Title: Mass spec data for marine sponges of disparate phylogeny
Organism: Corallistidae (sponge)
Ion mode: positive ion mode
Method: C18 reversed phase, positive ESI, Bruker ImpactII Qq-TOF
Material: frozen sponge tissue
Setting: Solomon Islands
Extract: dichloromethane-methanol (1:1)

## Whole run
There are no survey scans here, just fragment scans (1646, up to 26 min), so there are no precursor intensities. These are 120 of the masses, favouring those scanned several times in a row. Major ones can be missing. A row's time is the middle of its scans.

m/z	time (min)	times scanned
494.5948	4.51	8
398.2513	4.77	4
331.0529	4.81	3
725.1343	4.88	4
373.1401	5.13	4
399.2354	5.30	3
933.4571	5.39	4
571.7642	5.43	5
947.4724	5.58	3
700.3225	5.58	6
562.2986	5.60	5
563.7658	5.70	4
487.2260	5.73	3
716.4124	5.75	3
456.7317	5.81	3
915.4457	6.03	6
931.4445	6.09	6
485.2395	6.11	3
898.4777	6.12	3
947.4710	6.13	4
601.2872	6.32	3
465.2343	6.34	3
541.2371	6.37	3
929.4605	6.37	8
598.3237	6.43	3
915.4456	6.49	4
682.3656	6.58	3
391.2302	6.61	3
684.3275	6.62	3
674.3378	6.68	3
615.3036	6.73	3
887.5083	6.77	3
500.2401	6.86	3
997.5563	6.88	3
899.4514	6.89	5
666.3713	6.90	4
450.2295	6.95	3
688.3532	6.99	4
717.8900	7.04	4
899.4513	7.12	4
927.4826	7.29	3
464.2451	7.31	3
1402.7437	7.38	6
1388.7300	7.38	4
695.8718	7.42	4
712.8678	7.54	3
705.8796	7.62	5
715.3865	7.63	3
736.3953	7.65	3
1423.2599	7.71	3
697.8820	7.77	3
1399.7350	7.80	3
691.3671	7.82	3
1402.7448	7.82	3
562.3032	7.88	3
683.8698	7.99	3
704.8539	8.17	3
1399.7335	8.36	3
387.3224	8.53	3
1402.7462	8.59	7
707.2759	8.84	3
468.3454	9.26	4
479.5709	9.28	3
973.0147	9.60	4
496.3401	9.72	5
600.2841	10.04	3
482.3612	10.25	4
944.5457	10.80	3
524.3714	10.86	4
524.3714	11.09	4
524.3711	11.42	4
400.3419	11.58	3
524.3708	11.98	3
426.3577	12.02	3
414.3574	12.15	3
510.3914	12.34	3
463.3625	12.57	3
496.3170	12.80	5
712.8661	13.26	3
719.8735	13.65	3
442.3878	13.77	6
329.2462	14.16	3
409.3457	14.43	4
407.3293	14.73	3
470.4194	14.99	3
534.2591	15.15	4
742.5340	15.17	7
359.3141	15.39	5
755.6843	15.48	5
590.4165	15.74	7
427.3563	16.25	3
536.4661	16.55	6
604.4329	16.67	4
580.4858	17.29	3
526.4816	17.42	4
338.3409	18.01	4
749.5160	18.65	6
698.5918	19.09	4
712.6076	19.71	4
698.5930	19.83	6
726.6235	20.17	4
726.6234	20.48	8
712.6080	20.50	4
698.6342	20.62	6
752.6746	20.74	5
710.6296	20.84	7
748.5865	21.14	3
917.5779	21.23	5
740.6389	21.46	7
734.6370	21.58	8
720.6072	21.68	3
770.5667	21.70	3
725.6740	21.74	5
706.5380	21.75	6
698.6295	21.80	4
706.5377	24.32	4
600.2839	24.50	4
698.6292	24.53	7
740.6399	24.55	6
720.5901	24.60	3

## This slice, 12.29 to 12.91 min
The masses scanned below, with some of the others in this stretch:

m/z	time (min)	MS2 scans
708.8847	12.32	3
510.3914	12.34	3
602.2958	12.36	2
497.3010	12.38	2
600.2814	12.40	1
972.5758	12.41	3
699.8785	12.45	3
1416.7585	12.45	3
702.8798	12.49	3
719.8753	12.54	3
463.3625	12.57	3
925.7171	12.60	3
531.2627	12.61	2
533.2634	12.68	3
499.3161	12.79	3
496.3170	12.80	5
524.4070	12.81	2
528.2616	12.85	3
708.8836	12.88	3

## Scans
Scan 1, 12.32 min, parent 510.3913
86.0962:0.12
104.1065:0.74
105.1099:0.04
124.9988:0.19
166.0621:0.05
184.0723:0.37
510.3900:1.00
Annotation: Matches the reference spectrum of LPC O-18:0: C26H56NO6P, ion [M+H]+.
Fragment ions: m/z 86.0962 C5H12N+; m/z 104.1065 C5H14NO+; m/z 124.9988 C2H6O4P+; m/z 166.0621 C5H13NO3P+; m/z 184.0723 C5H15NO4P+; m/z 510.3900 precursor

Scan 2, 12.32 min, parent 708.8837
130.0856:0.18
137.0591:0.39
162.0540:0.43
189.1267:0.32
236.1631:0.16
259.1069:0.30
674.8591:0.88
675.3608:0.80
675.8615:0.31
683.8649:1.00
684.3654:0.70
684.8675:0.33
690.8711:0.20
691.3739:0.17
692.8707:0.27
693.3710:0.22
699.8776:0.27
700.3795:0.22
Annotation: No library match. Formula: undetermined. Neutral losses: H2O to 690.8711.

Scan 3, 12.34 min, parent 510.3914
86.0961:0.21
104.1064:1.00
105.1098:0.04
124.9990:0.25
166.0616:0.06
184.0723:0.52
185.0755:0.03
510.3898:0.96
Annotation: LPC O-18:0, C26H56NO6P, [M+H]+ (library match). Branching and the place of the chain on the backbone are not determined.
Fragment ions: m/z 86.0961 C5H12N+; m/z 104.1064 C5H14NO+; m/z 124.9990 C2H6O4P+; m/z 166.0616 C5H13NO3P+; m/z 184.0723 C5H15NO4P+; m/z 510.3898 precursor

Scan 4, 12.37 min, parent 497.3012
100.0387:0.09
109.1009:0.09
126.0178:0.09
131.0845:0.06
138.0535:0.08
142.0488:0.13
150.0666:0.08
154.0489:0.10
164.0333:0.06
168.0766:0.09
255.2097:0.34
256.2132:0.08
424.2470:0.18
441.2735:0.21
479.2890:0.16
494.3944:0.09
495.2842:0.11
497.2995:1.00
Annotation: Ion C29H41N2O5+, likely [M+H]+ of C29H40N2O5; structure open.
Fragment ions: m/z 100.0387 C4H6NO2+; m/z 109.1009 C8H13+; m/z 126.0178 C5H4NO3+; m/z 131.0845 C10H11+; m/z 138.0535 C7H8NO2+; m/z 142.0488 C6H8NO3+; m/z 154.0489 C7H8NO3+; m/z 164.0333 C8H6NO3+; m/z 255.2097 C19H27+; m/z 424.2470 C26H34NO4+ (loss of C3H7NO); m/z 441.2735 C26H37N2O4+ (loss of C3H4O); m/z 479.2890 C29H39N2O4+ (loss of H2O); m/z 497.2995 precursor

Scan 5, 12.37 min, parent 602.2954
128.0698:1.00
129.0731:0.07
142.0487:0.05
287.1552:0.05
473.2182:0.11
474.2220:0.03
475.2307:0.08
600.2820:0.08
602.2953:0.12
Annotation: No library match. Tentative formulas, best first: C29H48NO10S+, score 0.09.

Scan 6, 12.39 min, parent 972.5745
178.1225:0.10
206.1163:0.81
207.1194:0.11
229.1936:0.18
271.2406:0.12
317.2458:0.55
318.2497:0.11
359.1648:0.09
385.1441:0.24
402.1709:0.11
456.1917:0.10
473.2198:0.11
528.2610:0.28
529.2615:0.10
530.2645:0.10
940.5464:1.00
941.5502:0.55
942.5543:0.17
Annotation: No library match. Formula: undetermined. Neutral losses: CH4O to 940.5464.

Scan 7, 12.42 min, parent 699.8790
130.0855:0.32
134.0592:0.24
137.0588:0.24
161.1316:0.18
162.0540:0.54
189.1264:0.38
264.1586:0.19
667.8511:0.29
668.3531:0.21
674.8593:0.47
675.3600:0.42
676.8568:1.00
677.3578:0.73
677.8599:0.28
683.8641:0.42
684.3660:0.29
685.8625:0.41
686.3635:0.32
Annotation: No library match. Formula: undetermined. Neutral losses: CH4O to 667.8511.

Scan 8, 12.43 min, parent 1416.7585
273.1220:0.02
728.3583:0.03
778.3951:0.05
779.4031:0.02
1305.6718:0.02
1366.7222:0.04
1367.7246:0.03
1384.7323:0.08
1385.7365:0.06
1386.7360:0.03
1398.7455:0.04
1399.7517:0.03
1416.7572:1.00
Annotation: [M+H]+ of C66H105N13O21; a weak lead is CCC(C)C=C(C)C=CC(O)C(C)(O)C(=O)NCC(=O)NC(C(=O)NC(C(=O)NC(C(=O)NC1C(=O)NC(COC)C(=O)NCC(=O)NC(C)C(=O)N(C)C(C(C)O)C(=O)NC(C(OC)c2ccc(O)cc2)C(=O)N2CCCCC2C(=O)OC1C(C)C)C(C)C(C)C(N)=O)C(C)N)C(C)O or something close to it.
Fragment ions: m/z 273.1220 C15H17N2O3+; m/z 1366.7222 C65H100N13O19+; m/z 1384.7323 C65H102N13O20+ (loss of CH4O); m/z 1398.7455 C66H104N13O20+ (loss of H2O); m/z 1416.7572 precursor

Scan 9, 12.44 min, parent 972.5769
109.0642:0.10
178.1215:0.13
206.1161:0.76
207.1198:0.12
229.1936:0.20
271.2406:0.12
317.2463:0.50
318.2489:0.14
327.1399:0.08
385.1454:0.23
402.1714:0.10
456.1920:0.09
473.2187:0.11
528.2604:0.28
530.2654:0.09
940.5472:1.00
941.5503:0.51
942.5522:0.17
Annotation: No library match. Formula: undetermined. Neutral losses: CH4O to 940.5472.

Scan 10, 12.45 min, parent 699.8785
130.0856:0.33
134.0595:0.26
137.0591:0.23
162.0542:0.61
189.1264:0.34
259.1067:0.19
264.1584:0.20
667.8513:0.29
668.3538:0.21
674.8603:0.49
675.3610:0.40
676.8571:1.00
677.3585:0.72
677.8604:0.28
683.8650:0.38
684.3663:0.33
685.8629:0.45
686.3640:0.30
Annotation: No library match. Formula: undetermined. Neutral losses: CH4O to 667.8513.

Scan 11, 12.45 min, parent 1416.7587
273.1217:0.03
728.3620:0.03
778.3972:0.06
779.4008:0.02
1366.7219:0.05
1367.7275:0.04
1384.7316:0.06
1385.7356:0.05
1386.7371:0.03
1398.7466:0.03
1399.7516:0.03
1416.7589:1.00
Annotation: [M+H]+ of C66H105N13O21; a weak lead is CCC(C)C=C(C)C=CC(O)C(C)(O)C(=O)NCC(=O)NC(C(=O)NC(C(=O)NC(C(=O)NC1C(=O)NC(COC)C(=O)NCC(=O)NC(C)C(=O)N(C)C(C(C)O)C(=O)NC(C(OC)c2ccc(O)cc2)C(=O)N2CCCCC2C(=O)OC1C(C)C)C(C)C(C)C(N)=O)C(C)N)C(C)O or something close to it.
Fragment ions: m/z 1366.7219 C65H100N13O19+; m/z 1384.7316 C65H102N13O20+ (loss of CH4O); m/z 1398.7466 C66H104N13O20+ (loss of H2O); m/z 1416.7589 precursor

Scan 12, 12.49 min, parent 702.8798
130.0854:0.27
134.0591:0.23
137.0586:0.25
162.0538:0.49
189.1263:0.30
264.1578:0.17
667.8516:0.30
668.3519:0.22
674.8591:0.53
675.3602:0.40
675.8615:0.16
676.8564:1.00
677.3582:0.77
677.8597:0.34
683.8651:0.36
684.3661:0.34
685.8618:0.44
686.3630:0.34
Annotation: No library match. Formula: undetermined.

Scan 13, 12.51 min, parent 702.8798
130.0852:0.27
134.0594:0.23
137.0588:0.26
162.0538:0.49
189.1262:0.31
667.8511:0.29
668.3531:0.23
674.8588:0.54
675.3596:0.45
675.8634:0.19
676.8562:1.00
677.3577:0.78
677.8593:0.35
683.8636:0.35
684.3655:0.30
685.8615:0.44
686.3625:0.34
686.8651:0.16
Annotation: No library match. Formula: undetermined.

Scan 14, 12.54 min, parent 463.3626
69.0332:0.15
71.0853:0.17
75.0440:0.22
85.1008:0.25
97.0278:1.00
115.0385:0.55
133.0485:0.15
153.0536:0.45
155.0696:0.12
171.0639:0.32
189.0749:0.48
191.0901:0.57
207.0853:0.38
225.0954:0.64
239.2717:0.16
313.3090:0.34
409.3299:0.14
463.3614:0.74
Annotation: Ion C25H51O7+, likely [M+H]+ of C25H50O7; structure open.
Candidates for C25H50O7 [M+H]+, with the chance of each: 0.26 sacrotride A, CCCCCCC(C)CCCCCCCCCOCC(O)COC1C(O)C(O)C(O)C1O; 0.13 CC(C)CCCCCCCCCCCCCCOCC(O)COC1C(O)C(O)C(O)C1O; 0.61 none of these
Fragment ions: m/z 69.0332 C4H5O+; m/z 71.0853 C5H11+; m/z 75.0440 C3H7O2+; m/z 85.1008 C6H13+; m/z 97.0278 C5H5O2+; m/z 115.0385 C5H7O3+; m/z 133.0485 C5H9O4+; m/z 153.0536 C8H9O3+; m/z 155.0696 C8H11O3+; m/z 171.0639 C8H11O4+; m/z 189.0749 C8H13O5+; m/z 191.0901 C8H15O5+; m/z 207.0853 C8H15O6+; m/z 225.0954 C8H17O7+; m/z 239.2717 C17H35+; m/z 313.3090 C20H41O2+; m/z 409.3299 C25H45O4+ (loss of 3 H2O); m/z 463.3614 precursor

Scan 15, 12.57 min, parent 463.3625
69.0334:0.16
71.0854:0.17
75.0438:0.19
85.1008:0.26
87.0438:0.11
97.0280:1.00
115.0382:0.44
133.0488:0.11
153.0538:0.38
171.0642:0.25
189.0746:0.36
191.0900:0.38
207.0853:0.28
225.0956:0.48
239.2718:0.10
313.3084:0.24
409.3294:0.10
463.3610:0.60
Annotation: Ion C25H51O7+, likely [M+H]+ of C25H50O7; structure open.
Candidates for C25H50O7 [M+H]+, with the chance of each: 0.26 sacrotride A, CCCCCCC(C)CCCCCCCCCOCC(O)COC1C(O)C(O)C(O)C1O; 0.13 CC(C)CCCCCCCCCCCCCCOCC(O)COC1C(O)C(O)C(O)C1O; 0.61 none of these
Fragment ions: m/z 69.0334 C4H5O+; m/z 71.0854 C5H11+; m/z 75.0438 C3H7O2+; m/z 85.1008 C6H13+; m/z 87.0438 C4H7O2+; m/z 97.0280 C5H5O2+; m/z 115.0382 C5H7O3+; m/z 133.0488 C5H9O4+; m/z 153.0538 C8H9O3+; m/z 171.0642 C8H11O4+; m/z 189.0746 C8H13O5+; m/z 191.0900 C8H15O5+; m/z 207.0853 C8H15O6+; m/z 225.0956 C8H17O7+; m/z 239.2718 C17H35+; m/z 313.3084 C20H41O2+; m/z 409.3294 C25H45O4+ (loss of 3 H2O); m/z 463.3610 precursor

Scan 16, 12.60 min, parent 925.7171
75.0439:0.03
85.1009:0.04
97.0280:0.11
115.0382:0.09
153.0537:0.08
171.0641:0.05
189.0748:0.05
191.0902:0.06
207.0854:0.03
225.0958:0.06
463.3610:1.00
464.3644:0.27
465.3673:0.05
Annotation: Appears at about the same time as scan 14, and together they fit one molecule, C25H50O7, as [M+H]+ there and [2M+H]+ here. That would make the ion C50H101O14+.
Fragment ions: m/z 97.0280 C5H5O2+; m/z 115.0382 C5H7O3+; m/z 153.0537 C8H9O3+; m/z 171.0641 C8H11O4+; m/z 189.0748 C8H13O5+; m/z 191.0902 C8H15O5+; m/z 225.0958 C8H17O7+; m/z 463.3610 C25H51O7+

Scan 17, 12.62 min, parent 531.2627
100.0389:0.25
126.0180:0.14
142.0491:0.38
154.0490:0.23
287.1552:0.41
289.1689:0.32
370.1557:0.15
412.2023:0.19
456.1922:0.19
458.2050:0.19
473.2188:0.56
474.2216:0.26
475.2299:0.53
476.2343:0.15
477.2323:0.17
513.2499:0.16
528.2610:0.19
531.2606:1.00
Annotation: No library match. Formula: undetermined. Neutral losses: H2O to 513.2499, 3 H2O to 477.2323. By mass alone: 126.0180 C5H4NO3+, 100.0389 C4H6NO2+.

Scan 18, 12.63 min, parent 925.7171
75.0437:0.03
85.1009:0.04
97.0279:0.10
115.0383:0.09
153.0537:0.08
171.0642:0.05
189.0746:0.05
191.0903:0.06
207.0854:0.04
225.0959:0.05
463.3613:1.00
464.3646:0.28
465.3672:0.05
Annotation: Elutes with scan 14, and together they fit one molecule, C25H50O7, as [M+H]+ there and [2M+H]+ here. That would make the ion C50H101O14+.
Fragment ions: m/z 97.0279 C5H5O2+; m/z 115.0383 C5H7O3+; m/z 153.0537 C8H9O3+; m/z 171.0642 C8H11O4+; m/z 189.0746 C8H13O5+; m/z 191.0903 C8H15O5+; m/z 225.0959 C8H17O7+; m/z 463.3613 C25H51O7+

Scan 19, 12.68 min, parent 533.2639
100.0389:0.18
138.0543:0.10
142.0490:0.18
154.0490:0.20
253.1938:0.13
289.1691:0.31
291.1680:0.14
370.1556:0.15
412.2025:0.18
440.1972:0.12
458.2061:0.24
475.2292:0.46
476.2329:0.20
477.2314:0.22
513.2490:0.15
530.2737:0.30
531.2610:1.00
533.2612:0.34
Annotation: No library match. Formula: undetermined. By mass alone: 100.0389 C4H6NO2+.

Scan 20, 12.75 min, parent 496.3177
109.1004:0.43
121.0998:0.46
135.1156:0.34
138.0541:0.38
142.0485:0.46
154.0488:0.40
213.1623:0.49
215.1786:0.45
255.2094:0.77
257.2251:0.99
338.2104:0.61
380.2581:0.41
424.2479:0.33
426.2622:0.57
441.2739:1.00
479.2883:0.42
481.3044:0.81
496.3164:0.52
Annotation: Ion formula probably C32H43NNaO2+. This ion alone may not settle the call.
Fragment ions: m/z 109.1004 C8H13+; m/z 121.0998 C9H13+; m/z 135.1156 C10H15+; m/z 138.0541 C7H8NO2+; m/z 215.1786 C16H23+; m/z 380.2581 C25H34NO2+; m/z 479.2883 C32H40NaO2+ (loss of NH3); m/z 496.3164 precursor

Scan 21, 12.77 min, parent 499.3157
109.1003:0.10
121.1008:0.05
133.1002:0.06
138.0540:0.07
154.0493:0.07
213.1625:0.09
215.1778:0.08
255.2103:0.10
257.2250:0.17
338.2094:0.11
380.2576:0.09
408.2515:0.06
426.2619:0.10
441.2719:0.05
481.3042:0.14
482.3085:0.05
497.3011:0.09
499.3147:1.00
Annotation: Ion C29H43N2O5+, likely [M+H]+ of C29H42N2O5; structure open.
Fragment ions: m/z 109.1003 C8H13+; m/z 121.1008 C9H13+; m/z 133.1002 C10H13+; m/z 138.0540 C7H8NO2+; m/z 154.0493 C7H8NO3+; m/z 213.1625 C16H21+; m/z 215.1778 C16H23+; m/z 255.2103 C19H27+; m/z 257.2250 C19H29+; m/z 338.2094 C22H28NO2+; m/z 380.2576 C25H34NO2+; m/z 408.2515 C26H34NO3+ (loss of C3H9NO2); m/z 426.2619 C26H36NO4+ (loss of C3H7NO); m/z 441.2719 C26H37N2O4+ (loss of C3H6O); m/z 481.3042 C29H41N2O4+ (loss of H2O); m/z 499.3147 precursor

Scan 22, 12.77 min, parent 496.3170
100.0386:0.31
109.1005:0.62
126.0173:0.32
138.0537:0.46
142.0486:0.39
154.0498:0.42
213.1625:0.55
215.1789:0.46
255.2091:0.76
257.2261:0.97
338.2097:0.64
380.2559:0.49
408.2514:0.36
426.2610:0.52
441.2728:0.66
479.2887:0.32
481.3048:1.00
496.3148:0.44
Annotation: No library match. Tentative formulas, best first: C29H42N3O4+, score 0.45; C26H46N3O4S+, score 0.19. Neutral losses: NH3 to 479.2887.

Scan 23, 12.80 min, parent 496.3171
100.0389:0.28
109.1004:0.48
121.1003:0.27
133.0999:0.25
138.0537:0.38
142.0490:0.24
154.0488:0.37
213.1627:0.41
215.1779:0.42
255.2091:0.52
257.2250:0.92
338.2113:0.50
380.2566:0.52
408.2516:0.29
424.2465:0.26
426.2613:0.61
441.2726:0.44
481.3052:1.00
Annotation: Ion formula probably C32H43NNaO2+. This ion alone may not settle the call.
Fragment ions: m/z 100.0389 C4H6NO2+; m/z 109.1004 C8H13+; m/z 121.1003 C9H13+; m/z 133.0999 C10H13+; m/z 138.0537 C7H8NO2+; m/z 213.1627 C16H21+; m/z 338.2113 C22H28NO2+

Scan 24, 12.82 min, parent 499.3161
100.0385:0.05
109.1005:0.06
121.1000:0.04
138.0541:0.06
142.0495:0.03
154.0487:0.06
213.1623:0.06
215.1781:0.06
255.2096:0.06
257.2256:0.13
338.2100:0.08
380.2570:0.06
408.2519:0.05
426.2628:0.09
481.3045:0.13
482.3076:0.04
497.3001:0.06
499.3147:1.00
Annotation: Ion C29H43N2O5+, likely [M+H]+ of C29H42N2O5; structure open.
Fragment ions: m/z 100.0385 C4H6NO2+; m/z 109.1005 C8H13+; m/z 121.1000 C9H13+; m/z 138.0541 C7H8NO2+; m/z 142.0495 C6H8NO3+; m/z 154.0487 C7H8NO3+; m/z 213.1623 C16H21+; m/z 215.1781 C16H23+; m/z 255.2096 C19H27+; m/z 257.2256 C19H29+; m/z 338.2100 C22H28NO2+; m/z 380.2570 C25H34NO2+; m/z 408.2519 C26H34NO3+ (loss of C3H9NO2); m/z 426.2628 C26H36NO4+ (loss of C3H7NO); m/z 481.3045 C29H41N2O4+ (loss of H2O); m/z 499.3147 precursor

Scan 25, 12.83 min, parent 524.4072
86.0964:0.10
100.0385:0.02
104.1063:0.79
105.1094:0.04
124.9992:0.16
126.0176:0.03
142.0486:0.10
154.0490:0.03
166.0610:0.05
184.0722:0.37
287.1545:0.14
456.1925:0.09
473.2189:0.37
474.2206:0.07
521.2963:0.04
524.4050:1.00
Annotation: Ion C27H59NO6P+, likely [M+H]+ of C27H58NO6P; structure open.
Fragment ions: m/z 86.0964 C5H12N+; m/z 104.1063 C5H14NO+; m/z 124.9992 C2H6O4P+; m/z 142.0486 C6H8NO3+; m/z 166.0610 C5H13NO3P+; m/z 184.0722 C5H15NO4P+; m/z 524.4050 precursor

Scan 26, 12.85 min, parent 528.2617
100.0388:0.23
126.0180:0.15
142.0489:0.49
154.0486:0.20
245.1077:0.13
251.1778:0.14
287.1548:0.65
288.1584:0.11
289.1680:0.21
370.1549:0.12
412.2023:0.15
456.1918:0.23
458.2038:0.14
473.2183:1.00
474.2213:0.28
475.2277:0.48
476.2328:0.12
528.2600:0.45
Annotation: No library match. Formula: undetermined. By mass alone: 126.0180 C5H4NO3+.

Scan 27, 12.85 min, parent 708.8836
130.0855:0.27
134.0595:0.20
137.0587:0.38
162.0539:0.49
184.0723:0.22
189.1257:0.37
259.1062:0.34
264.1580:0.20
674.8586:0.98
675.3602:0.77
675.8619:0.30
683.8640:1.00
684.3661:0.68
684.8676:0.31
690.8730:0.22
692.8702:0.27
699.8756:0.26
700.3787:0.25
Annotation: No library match. Formula: undetermined. Neutral losses: H2O to 690.8730.

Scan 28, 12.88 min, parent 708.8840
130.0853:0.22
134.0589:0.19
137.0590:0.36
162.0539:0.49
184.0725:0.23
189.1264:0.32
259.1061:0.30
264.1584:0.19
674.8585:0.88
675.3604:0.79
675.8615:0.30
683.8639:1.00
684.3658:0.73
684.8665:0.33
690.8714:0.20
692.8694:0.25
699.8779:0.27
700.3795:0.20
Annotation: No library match. Formula: undetermined. Neutral losses: H2O to 690.8714.

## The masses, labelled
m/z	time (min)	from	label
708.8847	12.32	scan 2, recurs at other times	no label (perhaps background, or a peak's tail)
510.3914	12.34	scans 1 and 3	putatively LPC O-18:0, C26H56NO6P [M+H]+
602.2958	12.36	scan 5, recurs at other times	no label (perhaps background, or a peak's tail)
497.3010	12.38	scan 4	probably C29H40N2O5 [M+H]+
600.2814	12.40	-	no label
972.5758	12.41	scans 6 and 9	no label
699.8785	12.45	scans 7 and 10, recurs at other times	no label (perhaps background, or a peak's tail)
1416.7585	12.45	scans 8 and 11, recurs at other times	tentatively CCC(C)C=C(C)C=CC(O)C(C)(O)C(=O)NCC(=O)NC(C(=O)NC(C(=O)NC(C(=O)NC1C(=O)NC(COC)C(=O)NCC(=O)NC(C)C(=O)N(C)C(C(C)O)C(=O)NC(C(OC)c2ccc(O)cc2)C(=O)N2CCCCC2C(=O)OC1C(C)C)C(C)C(C)C(N)=O)C(C)N)C(C)O or an isomer, C66H105N13O21 [M+H]+ (perhaps background, or a peak's tail)
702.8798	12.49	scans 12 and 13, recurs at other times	no label (perhaps background, or a peak's tail)
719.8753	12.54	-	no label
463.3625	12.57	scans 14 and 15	probably C25H50O7 [M+H]+
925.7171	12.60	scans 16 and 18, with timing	probably [2M+H]+ of the molecule that gives 463.3625 (C25H50O7)
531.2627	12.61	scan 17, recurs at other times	no label (perhaps background, or a peak's tail)
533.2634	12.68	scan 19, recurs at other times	no label (perhaps background, or a peak's tail)
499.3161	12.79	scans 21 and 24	probably C29H42N2O5 [M+H]+
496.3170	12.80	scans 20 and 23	tentatively C32H43NNaO2+
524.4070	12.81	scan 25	probably C27H58NO6P [M+H]+
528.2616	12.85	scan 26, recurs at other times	no label (perhaps background, or a peak's tail)
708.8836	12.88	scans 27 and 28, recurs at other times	no label (perhaps background, or a peak's tail)

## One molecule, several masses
- At 12.57 min, 2 masses probably come from one molecule, C25H50O7: 463.3625 [M+H]+ and 925.7171 [2M+H]+.